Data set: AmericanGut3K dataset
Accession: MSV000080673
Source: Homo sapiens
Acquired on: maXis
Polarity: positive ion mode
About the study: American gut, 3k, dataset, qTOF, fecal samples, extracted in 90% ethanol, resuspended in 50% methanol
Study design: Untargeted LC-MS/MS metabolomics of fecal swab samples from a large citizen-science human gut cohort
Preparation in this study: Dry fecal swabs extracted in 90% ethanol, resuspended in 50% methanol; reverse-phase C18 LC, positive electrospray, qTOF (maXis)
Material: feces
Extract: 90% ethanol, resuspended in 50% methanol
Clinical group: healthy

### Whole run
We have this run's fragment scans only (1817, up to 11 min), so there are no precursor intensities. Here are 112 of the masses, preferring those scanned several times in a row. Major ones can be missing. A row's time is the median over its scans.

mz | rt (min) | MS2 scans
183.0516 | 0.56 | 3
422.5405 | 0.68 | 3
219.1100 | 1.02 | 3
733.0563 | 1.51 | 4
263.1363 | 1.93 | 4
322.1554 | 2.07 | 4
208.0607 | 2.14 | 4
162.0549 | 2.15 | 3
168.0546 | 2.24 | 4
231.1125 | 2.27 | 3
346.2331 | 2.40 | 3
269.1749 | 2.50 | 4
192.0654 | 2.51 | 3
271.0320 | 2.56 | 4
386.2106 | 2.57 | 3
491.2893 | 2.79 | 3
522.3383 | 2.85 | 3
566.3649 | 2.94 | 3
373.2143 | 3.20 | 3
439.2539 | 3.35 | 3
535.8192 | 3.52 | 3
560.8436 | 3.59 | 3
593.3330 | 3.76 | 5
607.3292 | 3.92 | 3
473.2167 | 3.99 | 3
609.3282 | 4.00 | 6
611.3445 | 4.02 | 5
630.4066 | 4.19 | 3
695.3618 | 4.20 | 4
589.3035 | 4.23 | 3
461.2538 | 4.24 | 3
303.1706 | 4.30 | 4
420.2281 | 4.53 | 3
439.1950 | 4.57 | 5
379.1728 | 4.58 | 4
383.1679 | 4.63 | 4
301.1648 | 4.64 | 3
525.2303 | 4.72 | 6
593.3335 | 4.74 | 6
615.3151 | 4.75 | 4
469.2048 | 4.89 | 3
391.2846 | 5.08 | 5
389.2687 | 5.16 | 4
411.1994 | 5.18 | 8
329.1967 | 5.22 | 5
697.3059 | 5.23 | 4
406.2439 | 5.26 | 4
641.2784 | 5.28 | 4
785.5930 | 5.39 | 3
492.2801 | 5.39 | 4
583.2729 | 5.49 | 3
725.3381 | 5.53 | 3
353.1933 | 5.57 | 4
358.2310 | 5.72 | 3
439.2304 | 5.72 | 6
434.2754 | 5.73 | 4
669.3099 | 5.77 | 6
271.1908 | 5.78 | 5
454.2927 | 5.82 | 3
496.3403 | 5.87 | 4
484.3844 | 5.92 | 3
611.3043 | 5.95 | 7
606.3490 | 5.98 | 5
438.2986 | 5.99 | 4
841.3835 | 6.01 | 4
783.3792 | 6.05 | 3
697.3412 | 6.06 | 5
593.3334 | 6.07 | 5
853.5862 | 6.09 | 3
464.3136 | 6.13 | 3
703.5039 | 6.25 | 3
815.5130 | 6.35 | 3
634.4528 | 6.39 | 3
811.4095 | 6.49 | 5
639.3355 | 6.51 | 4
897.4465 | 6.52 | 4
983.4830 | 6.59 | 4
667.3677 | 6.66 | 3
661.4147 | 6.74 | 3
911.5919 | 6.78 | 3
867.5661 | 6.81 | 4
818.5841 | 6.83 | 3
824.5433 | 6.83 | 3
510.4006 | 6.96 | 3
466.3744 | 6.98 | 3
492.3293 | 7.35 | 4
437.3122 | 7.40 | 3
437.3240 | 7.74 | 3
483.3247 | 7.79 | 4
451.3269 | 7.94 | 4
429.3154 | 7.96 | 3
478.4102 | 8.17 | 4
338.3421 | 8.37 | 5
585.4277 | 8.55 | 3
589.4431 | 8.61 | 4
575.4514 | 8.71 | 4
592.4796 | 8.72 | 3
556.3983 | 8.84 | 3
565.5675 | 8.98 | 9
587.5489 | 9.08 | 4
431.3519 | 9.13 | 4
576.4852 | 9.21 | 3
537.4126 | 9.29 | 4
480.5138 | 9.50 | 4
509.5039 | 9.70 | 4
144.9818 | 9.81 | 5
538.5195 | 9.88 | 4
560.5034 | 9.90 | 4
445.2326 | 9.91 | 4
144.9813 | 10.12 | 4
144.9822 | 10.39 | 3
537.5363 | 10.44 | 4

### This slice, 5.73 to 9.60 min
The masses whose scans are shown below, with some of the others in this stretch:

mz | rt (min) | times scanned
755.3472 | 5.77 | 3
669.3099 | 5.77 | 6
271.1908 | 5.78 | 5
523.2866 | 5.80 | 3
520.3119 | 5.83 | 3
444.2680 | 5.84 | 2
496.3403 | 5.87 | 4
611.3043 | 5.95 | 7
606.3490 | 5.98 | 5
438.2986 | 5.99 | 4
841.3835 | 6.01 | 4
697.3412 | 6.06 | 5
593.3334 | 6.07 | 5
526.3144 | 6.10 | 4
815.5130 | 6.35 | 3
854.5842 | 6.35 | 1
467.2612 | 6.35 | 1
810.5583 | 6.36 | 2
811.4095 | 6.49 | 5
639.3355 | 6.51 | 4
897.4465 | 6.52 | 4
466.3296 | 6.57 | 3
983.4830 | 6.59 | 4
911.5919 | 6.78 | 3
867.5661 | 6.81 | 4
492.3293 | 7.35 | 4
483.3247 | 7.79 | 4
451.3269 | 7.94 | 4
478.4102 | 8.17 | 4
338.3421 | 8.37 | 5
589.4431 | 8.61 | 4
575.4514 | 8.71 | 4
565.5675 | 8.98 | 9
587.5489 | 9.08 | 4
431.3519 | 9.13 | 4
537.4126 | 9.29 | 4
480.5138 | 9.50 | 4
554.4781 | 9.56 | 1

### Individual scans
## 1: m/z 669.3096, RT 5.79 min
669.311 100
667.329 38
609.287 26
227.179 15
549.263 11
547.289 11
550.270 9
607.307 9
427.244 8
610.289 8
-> Best ion formula, uncertain: C31H50NaO14+. Confidence 0.71.
Assigned peaks: 227.179 C17H23+ | 427.244 C24H36NaO5+ | 547.289 C30H43O9+ | 607.307 C30H48NaO11+ (loss of CH2O3) | 609.287 C29H46NaO12+ (loss of C2H4O2) | 669.311 C31H50NaO14+ precursor

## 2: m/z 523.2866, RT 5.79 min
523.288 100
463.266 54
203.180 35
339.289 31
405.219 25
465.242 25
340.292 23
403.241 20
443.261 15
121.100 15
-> Best ion formula, uncertain: C26H44NaO9+. This scan alone may not settle the call.

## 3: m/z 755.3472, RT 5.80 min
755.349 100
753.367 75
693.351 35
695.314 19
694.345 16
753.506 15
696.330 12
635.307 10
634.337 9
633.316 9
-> Best ion formula, uncertain: C35H56NaO16+. This ion alone may not settle the call.

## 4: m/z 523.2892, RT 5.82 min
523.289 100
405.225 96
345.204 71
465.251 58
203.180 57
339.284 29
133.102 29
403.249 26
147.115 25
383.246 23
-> Ion C26H44NaO9+, likely [M+Na]+ of C26H44O9; structure open. Confidence 0.84.
Assigned peaks: 203.180 C15H23+ | 345.204 C19H30NaO4+ | 403.249 C24H35O5+ | 405.225 C21H34NaO6+ | 523.289 C26H44NaO9+ precursor

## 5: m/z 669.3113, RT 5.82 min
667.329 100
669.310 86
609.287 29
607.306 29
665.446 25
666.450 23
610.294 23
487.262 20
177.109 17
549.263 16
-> Best ion formula, uncertain: C31H50NaO14+. This scan alone may not settle the call.

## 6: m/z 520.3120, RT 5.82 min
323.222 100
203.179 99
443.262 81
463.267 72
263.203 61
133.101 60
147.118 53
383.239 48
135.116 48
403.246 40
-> Composition C25H46NO10+; not identified further. This scan alone may not settle the call.

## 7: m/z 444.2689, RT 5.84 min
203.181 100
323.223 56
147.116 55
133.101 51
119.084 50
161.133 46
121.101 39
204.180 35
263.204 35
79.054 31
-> Best ion formula, uncertain: C23H39O8+. What was isolated is the M+1 isotope of that ion.

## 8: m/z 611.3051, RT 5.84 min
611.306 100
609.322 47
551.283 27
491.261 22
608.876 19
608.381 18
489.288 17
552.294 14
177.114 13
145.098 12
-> Best ion formula, uncertain: C29H48NaO12+. This scan alone may not settle the call.

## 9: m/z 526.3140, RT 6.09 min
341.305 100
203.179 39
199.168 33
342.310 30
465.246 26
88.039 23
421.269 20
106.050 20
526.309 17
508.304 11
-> [M+H]+ of LPS 18:0, C24H48NO9P. Confidence 0.90.
Assigned peaks: 88.039 C3H6NO2+ | 106.050 C3H8NO3+ | 199.168 C12H23O2+ | 203.179 C15H23+ | 341.305 C21H41O3+ | 421.269 C21H42O6P+ | 508.304 C24H47NO8P+ (loss of H2O)

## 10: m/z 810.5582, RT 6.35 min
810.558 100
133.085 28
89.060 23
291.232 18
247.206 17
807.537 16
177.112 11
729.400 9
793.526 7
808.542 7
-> [M+NH4]+ of C41H76O14; best candidate, uncertain: CCCCCCCCCc1ccc(OCCOCCOCCOCCOCCOCCOCCOCCOCCOCCOCCOCCOCCO)cc1. This scan alone may not settle the call. Confidence 0.62.
Assigned peaks: 89.060 C4H9O2+ | 247.206 C17H27O+ | 291.232 C19H31O2+ | 810.558 C41H80NO14+ precursor
Possible structures for C41H76O14 [M+NH4]+ (probability): CCCCCCCCCc1ccc(OCCOCCOCCOCCOCCOCCOCCOCCOCCOCCOCCOCCOCCO)cc1: 0.62 | not listed: 0.38

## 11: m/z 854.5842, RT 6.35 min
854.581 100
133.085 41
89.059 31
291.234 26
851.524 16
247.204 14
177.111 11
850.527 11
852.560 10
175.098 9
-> [M+NH4]+ of C43H80O15; a weak lead is CCCCCCCCCc1ccc(OCCOCCOCCOCCOCCOCCOCCOCCOCCOCCOCCOCCOCCOCCO)cc1 or something close to it.

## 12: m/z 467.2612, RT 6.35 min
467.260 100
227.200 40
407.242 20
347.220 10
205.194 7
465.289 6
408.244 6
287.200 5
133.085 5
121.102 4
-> Best ion formula, uncertain: C23H40NaO8+. This scan alone may not settle the call. Confidence 0.83.
Assigned peaks: 227.200 C14H27O2+ | 347.220 C19H32NaO4+ | 407.242 C23H35O6+ | 467.260 C23H40NaO8+ precursor

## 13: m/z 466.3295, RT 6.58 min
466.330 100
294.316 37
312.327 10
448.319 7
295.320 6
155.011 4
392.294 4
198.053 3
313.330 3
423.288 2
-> Composition C23H49NO6P+; not identified further. Confidence 1.00. Likely class: Glycerophospholipids.
Assigned peaks: 155.011 C3H8O5P+ | 198.053 C5H13NO5P+ | 294.316 C20H40N+ | 423.288 C21H44O6P+ (loss of C2H5N) | 448.319 C23H47NO5P+ (loss of H2O) | 466.330 C23H49NO6P+ precursor

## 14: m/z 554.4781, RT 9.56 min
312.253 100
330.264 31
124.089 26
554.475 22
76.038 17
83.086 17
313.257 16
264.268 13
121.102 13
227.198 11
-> Composition C33H64NO5+; not identified further. Confidence 0.90.
Assigned peaks: 76.038 C2H6NO2+ | 83.086 C6H11+ | 121.102 C9H13+ | 264.268 C18H34N+ | 312.253 C18H34NO3+ | 330.264 C18H36NO4+ | 554.475 C33H64NO5+ precursor
Possible structures for C33H63NO5 [M+H]+ (probability): Topostin B-553, CCCCCCCCCCCCCC(CC(=O)NCC(=O)O)OC(=O)CCCCCCCCCCCC(C)C: 0.25 | not listed: 0.75

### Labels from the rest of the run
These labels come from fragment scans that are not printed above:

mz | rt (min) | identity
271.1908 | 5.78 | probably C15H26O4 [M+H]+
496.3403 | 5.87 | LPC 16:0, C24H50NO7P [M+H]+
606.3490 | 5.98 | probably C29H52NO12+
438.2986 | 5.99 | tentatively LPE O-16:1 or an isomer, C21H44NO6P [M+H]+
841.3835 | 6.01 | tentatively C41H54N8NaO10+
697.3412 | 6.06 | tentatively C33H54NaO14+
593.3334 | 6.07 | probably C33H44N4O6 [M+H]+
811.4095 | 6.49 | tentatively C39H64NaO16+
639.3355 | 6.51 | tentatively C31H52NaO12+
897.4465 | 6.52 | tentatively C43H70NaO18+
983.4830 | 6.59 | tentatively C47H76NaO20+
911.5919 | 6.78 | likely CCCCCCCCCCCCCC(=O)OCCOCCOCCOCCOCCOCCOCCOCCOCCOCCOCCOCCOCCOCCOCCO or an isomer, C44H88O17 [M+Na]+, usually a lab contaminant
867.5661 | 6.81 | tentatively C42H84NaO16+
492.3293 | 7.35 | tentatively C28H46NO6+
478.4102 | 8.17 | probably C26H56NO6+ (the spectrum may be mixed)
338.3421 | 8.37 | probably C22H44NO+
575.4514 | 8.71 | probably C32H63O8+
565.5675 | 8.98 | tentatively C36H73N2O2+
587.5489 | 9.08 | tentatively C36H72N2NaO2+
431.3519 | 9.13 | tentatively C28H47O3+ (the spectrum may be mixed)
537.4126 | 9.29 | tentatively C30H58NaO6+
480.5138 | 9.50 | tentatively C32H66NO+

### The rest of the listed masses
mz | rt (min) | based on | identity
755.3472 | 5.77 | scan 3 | tentatively C35H56NaO16+
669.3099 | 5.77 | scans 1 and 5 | tentatively C31H50NaO14+
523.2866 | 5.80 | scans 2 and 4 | probably C26H44O9 [M+Na]+
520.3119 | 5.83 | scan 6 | probably C25H46NO10+
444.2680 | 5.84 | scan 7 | perhaps an isotope peak of C23H39O8+
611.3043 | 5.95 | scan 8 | tentatively C29H48NaO12+
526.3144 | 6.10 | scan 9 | LPS 18:0, C24H48NO9P [M+H]+
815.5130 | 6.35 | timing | probably [M+Na]+ of the molecule that gives 810.5583 (C41H76O14), usually a lab contaminant
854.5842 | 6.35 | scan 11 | tentatively CCCCCCCCCc1ccc(OCCOCCOCCOCCOCCOCCOCCOCCOCCOCCOCCOCCOCCOCCO)cc1 or an isomer, C43H80O15 [M+NH4]+, usually a lab contaminant
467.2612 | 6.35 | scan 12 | tentatively C23H40NaO8+
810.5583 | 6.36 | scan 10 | tentatively CCCCCCCCCc1ccc(OCCOCCOCCOCCOCCOCCOCCOCCOCCOCCOCCOCCOCCO)cc1, C41H76O14 [M+NH4]+, usually a lab contaminant
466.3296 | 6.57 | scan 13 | C23H49NO6P+
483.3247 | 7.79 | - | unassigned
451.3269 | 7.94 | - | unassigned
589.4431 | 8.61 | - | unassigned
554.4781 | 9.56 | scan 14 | C33H64NO5+

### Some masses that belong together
- At 6.36 min, 2 masses probably come from one molecule, tentatively CCCCCCCCCc1ccc(OCCOCCOCCOCCOCCOCCOCCOCCOCCOCCOCCOCCOCCO)cc1 (C41H76O14), usually a lab contaminant: 810.5583 [M+NH4]+ and 815.5130 [M+Na]+.